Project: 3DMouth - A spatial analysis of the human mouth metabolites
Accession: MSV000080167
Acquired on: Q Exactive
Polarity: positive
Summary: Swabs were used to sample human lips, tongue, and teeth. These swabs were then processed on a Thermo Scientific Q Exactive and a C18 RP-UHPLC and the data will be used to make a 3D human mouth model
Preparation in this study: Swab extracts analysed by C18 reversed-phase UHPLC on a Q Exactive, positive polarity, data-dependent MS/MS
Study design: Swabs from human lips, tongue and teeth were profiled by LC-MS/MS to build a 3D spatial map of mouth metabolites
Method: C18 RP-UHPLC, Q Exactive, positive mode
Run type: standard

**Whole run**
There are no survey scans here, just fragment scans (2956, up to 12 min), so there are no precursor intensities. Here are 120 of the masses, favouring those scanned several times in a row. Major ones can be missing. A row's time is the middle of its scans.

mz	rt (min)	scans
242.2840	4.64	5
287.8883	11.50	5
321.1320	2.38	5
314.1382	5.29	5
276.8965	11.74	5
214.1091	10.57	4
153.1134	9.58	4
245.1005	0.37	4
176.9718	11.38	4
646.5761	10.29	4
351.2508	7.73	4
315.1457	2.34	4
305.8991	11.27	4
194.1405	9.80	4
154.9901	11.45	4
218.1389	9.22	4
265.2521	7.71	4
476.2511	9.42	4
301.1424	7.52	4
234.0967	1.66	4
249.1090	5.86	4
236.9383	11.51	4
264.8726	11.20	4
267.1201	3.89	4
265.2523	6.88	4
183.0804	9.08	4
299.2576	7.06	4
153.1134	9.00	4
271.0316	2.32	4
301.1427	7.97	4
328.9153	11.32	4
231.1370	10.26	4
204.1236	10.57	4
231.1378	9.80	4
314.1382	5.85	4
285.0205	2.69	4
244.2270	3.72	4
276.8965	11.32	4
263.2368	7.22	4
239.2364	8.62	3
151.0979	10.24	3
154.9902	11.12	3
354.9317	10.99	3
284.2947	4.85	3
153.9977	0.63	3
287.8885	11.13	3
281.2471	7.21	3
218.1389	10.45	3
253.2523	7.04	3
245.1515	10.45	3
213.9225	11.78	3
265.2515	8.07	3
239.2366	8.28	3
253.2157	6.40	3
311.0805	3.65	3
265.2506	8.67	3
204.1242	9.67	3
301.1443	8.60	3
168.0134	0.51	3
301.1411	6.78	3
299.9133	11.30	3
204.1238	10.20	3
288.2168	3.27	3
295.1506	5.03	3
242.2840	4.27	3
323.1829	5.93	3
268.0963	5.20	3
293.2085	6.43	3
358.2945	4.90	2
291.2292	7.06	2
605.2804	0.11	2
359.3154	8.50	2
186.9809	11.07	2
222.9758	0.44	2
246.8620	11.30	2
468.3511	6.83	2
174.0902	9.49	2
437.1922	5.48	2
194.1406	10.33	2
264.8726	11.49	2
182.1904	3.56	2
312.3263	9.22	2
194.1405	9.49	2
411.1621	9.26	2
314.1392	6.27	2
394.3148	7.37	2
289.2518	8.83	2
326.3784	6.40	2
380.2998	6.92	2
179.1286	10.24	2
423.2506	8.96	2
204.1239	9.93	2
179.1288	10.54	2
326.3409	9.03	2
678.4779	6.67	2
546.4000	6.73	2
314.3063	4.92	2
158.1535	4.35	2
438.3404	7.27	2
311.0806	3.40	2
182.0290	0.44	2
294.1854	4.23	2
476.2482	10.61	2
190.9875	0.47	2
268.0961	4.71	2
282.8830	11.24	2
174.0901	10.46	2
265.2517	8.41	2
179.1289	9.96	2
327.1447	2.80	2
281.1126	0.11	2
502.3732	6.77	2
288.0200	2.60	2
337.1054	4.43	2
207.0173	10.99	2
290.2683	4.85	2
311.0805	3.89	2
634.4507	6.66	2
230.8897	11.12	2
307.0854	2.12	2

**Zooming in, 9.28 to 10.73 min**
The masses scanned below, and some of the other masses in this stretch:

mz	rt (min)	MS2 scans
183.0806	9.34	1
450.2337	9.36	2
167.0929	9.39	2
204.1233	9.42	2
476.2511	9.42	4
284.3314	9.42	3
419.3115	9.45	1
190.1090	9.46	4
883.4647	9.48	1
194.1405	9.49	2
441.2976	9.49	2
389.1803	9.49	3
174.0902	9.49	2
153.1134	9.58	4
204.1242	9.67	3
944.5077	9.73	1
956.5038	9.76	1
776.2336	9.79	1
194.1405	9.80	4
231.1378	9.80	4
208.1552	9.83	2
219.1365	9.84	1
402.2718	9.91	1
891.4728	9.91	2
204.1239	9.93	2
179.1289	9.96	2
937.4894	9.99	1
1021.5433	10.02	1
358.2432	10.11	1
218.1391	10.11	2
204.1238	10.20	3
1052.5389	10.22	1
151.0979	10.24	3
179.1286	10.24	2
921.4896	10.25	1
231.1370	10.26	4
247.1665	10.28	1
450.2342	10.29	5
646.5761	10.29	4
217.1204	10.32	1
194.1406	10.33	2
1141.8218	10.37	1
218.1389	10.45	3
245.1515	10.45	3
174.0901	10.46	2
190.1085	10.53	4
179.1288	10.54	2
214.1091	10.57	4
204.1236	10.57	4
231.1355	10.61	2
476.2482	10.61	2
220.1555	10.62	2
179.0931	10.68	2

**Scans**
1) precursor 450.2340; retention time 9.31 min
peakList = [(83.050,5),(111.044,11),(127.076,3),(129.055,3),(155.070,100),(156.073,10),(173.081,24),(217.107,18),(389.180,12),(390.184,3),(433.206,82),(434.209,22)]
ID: [M+NH4]+ of C20H32O10, probably 1,4,7,14,17,20-hexaoxacyclohexacosane-8,13,21,26-tetrone, O=C1CCCCC(=O)OCCOCCOC(=O)CCCCC(=O)OCCOCCO1. (p = 0.74). Class: Carboxylic acids and derivatives.
Assigned peaks:
- 433.206 = C20H33O10+ (NH3 lost)
- 389.180 = C18H29O9+ (C2H7NO lost)
- 217.107 = C10H17O5+
- 173.081 = C8H13O4+
- 155.070 = C8H11O3+
- 111.044 = C6H7O2+
- 83.050 = C5H7O+
Ranked candidates for C20H32O10 [M+NH4]+:
- 1,4,7,14,17,20-hexaoxacyclohexacosane-8,13,21,26-tetrone, O=C1CCCCC(=O)OCCOCCOC(=O)CCCCC(=O)OCCOCCO1, p=74%
- none of these, p=26%

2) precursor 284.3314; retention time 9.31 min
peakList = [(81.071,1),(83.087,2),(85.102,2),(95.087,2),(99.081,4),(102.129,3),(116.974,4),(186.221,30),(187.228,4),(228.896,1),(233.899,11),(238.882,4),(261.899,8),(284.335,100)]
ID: Small ions: 102.129 C6H16N+, 85.102 C6H13+, 83.087 C6H11+.

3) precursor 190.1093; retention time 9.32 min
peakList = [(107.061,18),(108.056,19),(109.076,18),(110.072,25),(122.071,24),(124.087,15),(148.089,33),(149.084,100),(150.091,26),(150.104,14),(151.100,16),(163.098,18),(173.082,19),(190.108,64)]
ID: Composition C9H12N5+; not identified further. (p = 0.97).
Assigned peaks:
- 190.108 = precursor
- 173.082 = C9H9N4+ (NH3 lost)
- 163.098 = C8H11N4+ (HCN lost)
- 150.091 = C7H10N4+•
- 124.087 = C6H10N3+ (C3H2N2 lost)
- 122.071 = C6H8N3+ (C3H4N2 lost)
- 110.072 = C5H8N3+ (C4H4N2 lost)
- 109.076 = C6H9N2+ (C3H3N3 lost)
- 108.056 = C5H6N3+ (C4H6N2 lost)
- 107.061 = C6H7N2+ (C3H5N3 lost)

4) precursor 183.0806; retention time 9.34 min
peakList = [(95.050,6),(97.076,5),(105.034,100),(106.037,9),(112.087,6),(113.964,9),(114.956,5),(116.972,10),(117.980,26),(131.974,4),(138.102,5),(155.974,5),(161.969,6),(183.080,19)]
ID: [M+H]+ of C13H10O, probably Benzophenone, O=C(c1ccccc1)c1ccccc1. (p = 0.76). Class: Benzene and substituted derivatives.
Assigned peaks:
- 183.080 = precursor
- 105.034 = C7H5O+ benzoyl
- 95.050 = C6H7O+ (C7H4 lost)
Ranked candidates for C13H10O [M+H]+:
- Benzophenone, O=C(c1ccccc1)c1ccccc1, p=76%
- none of these, p=24%

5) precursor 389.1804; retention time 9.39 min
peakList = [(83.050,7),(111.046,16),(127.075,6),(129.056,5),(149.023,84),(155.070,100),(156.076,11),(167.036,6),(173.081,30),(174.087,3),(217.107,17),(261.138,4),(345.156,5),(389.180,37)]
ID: [M+H]+ of C18H28O9; best candidate, uncertain: 1,4,7,14,17-pentaoxacyclotricosane-8,13,18,23-tetrone, O=C1CCCCC(=O)OCCOC(=O)CCCCC(=O)OCCOCCO1. (p = 0.65).
Assigned peaks:
- 389.180 = precursor
- 345.156 = C16H25O8+ (C2H4O lost)
- 217.107 = C10H17O5+ (C8H12O4 lost)
- 173.081 = C8H13O4+
- 155.070 = C8H11O3+
- 149.023 = C8H5O3+
- 129.056 = C6H9O3+
- 127.075 = C7H11O2+
- 111.046 = C6H7O2+
- 83.050 = C5H7O+
Ranked candidates for C18H28O9 [M+H]+:
- 1,4,7,14,17-pentaoxacyclotricosane-8,13,18,23-tetrone, O=C1CCCCC(=O)OCCOC(=O)CCCCC(=O)OCCOCCO1, p=65%
- none of these, p=35%

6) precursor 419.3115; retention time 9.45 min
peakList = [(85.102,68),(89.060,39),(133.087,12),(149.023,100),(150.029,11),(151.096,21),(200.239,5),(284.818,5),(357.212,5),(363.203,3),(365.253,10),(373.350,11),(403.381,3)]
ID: Likely formula C26H42O4 ([M+H]+, ion C26H43O4+). (p = 0.95).
Assigned peaks:
- 151.096 = C6H15O4+
- 149.023 = C8H5O3+
- 85.102 = C6H13+
Ranked candidates for C26H42O4 [M+H]+:
- Diisononyl phthalate, CC(C)CCCCCCOC(=O)c1ccccc1C(=O)OCCCCCCC(C)C, p=36%
- none of these, p=64%

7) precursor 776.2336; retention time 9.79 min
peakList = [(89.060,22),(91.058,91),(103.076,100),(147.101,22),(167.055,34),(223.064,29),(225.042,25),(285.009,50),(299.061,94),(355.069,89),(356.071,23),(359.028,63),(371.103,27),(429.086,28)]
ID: Reads as siloxane background ion. (p = 0.95)

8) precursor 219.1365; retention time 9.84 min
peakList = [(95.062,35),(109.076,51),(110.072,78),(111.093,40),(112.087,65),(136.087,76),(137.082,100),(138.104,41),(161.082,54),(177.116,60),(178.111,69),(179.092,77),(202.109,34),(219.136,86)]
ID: Composition C10H15N6+; not identified further. (p = 0.97).
Assigned peaks:
- 219.136 = precursor
- 202.109 = C10H12N5+ (NH3 lost)
- 161.082 = C8H9N4+ (C2H6N2 lost)
- 138.104 = C7H12N3+ (C3H3N3 lost)
- 137.082 = C6H9N4+ (C4H6N2 lost)
- 136.087 = C7H10N3+ (C3H5N3 lost)
- 112.087 = C5H10N3+ (C5H5N3 lost)
- 110.072 = C5H8N3+ (C5H7N3 lost)
- 109.076 = C6H9N2+ (C4H6N4 lost)
- 95.062 = C5H7N2+ (C5H8N4 lost)

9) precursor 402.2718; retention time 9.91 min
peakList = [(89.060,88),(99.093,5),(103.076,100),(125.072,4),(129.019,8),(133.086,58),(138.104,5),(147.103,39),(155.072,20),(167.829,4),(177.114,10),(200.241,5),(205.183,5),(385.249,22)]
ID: [M+NH4]+ of C17H36O9, probably COCCOCCOCCOCCOCCOCCOCCOCCO. (p = 0.75). Class: Organooxygen compounds.
Assigned peaks:
- 177.114 = C11H15NO+•
- 133.086 = C6H13O3+
- 129.019 = C5H5O4+
- 103.076 = C5H11O2+ from *CCOCCOC
- 89.060 = C4H9O2+
Ranked candidates for C17H36O9 [M+NH4]+:
- COCCOCCOCCOCCOCCOCCOCCOCCO, p=75%
- none of these, p=25%

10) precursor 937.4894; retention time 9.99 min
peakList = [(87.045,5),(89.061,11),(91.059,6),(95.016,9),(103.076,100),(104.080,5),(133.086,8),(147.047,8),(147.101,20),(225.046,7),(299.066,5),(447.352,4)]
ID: Small ions: 89.061 C4H9O2+, 87.045 C4H7O2+.

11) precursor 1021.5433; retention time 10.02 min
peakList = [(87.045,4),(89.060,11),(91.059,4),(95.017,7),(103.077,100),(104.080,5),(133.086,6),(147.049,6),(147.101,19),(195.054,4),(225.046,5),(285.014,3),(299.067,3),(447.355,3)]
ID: Small ions: 103.077 C5H11O2+, 89.060 C4H9O2+.

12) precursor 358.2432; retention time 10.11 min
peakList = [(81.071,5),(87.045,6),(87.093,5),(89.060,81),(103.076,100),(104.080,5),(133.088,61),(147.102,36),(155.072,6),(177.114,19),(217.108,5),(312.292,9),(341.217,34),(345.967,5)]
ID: [M+NH4]+ of C15H32O8, probably COCCOCCOCCOCCOCCOCCOCCO. (p = 0.75). Class: Organooxygen compounds.
Assigned peaks:
- 341.217 = C15H33O8+ (NH3 lost)
- 177.114 = C11H15NO+•
- 155.072 = C8H11O3+
- 147.102 = C7H15O3+ from *CCOCCOCCOC
- 103.076 = C5H11O2+ from *CCOCCOC
- 89.060 = C4H9O2+
- 87.045 = C4H7O2+
- 81.071 = C6H9+
Ranked candidates for C15H32O8 [M+NH4]+:
- COCCOCCOCCOCCOCCOCCOCCO, p=75%
- none of these, p=25%

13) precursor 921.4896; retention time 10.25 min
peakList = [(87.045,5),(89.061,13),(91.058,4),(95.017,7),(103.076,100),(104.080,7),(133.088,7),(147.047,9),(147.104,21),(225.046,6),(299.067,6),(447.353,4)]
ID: Small ions: 89.061 C4H9O2+, 87.045 C4H7O2+.

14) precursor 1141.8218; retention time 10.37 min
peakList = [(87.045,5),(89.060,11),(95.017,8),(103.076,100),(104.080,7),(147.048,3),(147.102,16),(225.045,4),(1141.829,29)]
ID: Small ions: 89.060 C4H9O2+, 87.045 C4H7O2+.

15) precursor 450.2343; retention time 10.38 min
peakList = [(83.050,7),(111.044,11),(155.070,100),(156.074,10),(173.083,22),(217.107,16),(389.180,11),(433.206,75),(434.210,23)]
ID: Composition C20H36NO10+; not identified further. (p = 0.99). Class: Carboxylic acids and derivatives.
Assigned peaks:
- 433.206 = C20H33O10+ (NH3 lost)
- 389.180 = C18H29O9+ (C2H7NO lost)
- 217.107 = C10H17O5+
- 173.083 = C11H11NO+•
- 155.070 = C8H11O3+
- 111.044 = C6H7O2+
- 83.050 = C5H7O+

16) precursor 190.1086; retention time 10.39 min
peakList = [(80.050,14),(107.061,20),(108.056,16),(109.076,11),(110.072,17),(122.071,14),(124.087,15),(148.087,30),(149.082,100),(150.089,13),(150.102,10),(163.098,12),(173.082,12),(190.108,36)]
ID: Composition C9H12N5+; not identified further. (p = 0.97).
Assigned peaks:
- 190.108 = precursor
- 173.082 = C9H9N4+ (NH3 lost)
- 163.098 = C8H11N4+ (HCN lost)
- 150.102 = C8H12N3+ (CN2 lost)
- 149.082 = C7H9N4+ (C2H3N lost)
- 148.087 = C8H10N3+ (CH2N2 lost)
- 124.087 = C6H10N3+ (C3H2N2 lost)
- 122.071 = C6H8N3+ (C3H4N2 lost)
- 110.072 = C5H8N3+ (C4H4N2 lost)
- 109.076 = C6H9N2+ (C3H3N3 lost)
- 108.056 = C5H6N3+ (C4H6N2 lost)
- 107.061 = C6H7N2+ (C3H5N3 lost)
- 80.050 = C5H6N+ (C4H6N4 lost)

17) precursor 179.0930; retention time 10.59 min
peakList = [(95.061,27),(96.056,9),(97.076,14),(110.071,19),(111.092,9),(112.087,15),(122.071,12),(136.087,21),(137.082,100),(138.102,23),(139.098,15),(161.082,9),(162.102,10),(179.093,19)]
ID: Composition C8H11N4O+; not identified further. (p = 0.96).
Assigned peaks:
- 179.093 = precursor
- 161.082 = C8H9N4+ (H2O lost)
- 137.082 = C6H9N4+ (C2H2O lost)
- 136.087 = C7H10N3+ (HNCO lost)
- 122.071 = C6H8N3+ (C2H3NO lost)
- 112.087 = C5H10N3+ (C3HNO lost)
- 111.092 = C6H11N2+ (C2N2O lost)
- 110.071 = C5H8N3+ (C3H3NO lost)
- 97.076 = C5H9N2+ (C3H2N2O lost)
- 96.056 = C4H6N3+ (C4H5NO lost)
- 95.061 = C5H7N2+ (C3H4N2O lost)

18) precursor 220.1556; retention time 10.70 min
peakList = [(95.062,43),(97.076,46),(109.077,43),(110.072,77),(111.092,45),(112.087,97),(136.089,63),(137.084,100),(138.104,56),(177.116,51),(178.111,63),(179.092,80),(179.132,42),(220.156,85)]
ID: Composition C11H18N5+; not identified further. Another ion of the same compound would help confirm this. (p = 0.97).
Assigned peaks:
- 220.156 = precursor
- 137.084 = C6H9N4+ (C5H9N lost)
- 112.087 = C5H10N3+ (C6H8N2 lost)
- 111.092 = C6H11N2+ (C5H7N3 lost)
- 110.072 = C5H8N3+ (C6H10N2 lost)
- 109.077 = C6H9N2+ (C5H9N3 lost)
- 97.076 = C5H9N2+ (C6H9N3 lost)
- 95.062 = C5H7N2+ (C6H11N3 lost)

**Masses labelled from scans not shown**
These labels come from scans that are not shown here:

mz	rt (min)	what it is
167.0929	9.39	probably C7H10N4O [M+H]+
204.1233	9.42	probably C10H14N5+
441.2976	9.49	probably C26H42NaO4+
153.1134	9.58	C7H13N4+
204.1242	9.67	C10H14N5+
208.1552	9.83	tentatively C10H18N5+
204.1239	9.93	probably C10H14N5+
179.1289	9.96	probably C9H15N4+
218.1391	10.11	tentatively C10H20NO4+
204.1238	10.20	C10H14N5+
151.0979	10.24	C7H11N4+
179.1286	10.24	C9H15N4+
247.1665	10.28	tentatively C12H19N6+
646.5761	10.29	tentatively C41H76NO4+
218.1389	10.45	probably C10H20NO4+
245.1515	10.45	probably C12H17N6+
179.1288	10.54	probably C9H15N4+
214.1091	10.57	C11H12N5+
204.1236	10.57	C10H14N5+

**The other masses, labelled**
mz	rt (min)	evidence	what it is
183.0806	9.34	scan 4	likely Benzophenone, C13H10O [M+H]+, usually a lab contaminant
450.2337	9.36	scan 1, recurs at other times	likely 1,4,7,14,17,20-hexaoxacyclohexacosane-8,13,21,26-tetrone, C20H32O10 [M+NH4]+, usually a lab contaminant (perhaps background, or a peak's tail)
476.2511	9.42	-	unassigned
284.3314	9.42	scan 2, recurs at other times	unassigned (perhaps background, or a peak's tail)
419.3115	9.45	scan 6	probably C26H42O4 [M+H]+
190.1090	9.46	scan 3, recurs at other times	C9H12N5+ (perhaps background, or a peak's tail)
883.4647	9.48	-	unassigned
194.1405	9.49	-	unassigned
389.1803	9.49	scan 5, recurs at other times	tentatively 1,4,7,14,17-pentaoxacyclotricosane-8,13,18,23-tetrone, C18H28O9 [M+H]+, usually a lab contaminant (perhaps background, or a peak's tail)
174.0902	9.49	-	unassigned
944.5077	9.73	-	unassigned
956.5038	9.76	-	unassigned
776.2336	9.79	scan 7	probably a siloxane background ion
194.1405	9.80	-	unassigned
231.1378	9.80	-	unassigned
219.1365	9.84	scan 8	C10H15N6+
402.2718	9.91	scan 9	likely COCCOCCOCCOCCOCCOCCOCCOCCO, C17H36O9 [M+NH4]+, usually a lab contaminant
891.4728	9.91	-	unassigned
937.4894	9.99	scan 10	unassigned
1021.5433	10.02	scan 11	unassigned
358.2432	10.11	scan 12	likely COCCOCCOCCOCCOCCOCCOCCO, C15H32O8 [M+NH4]+, usually a lab contaminant
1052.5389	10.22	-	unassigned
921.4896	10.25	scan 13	unassigned
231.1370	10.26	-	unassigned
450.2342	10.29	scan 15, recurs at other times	C20H36NO10+ (perhaps background, or a peak's tail)
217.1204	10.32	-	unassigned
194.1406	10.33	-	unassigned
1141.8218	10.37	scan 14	unassigned
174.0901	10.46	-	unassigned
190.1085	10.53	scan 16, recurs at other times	C9H12N5+ (perhaps background, or a peak's tail)
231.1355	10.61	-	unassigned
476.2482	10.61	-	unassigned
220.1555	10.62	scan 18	probably C11H18N5+
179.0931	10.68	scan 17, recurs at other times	C8H11N4O+ (perhaps background, or a peak's tail)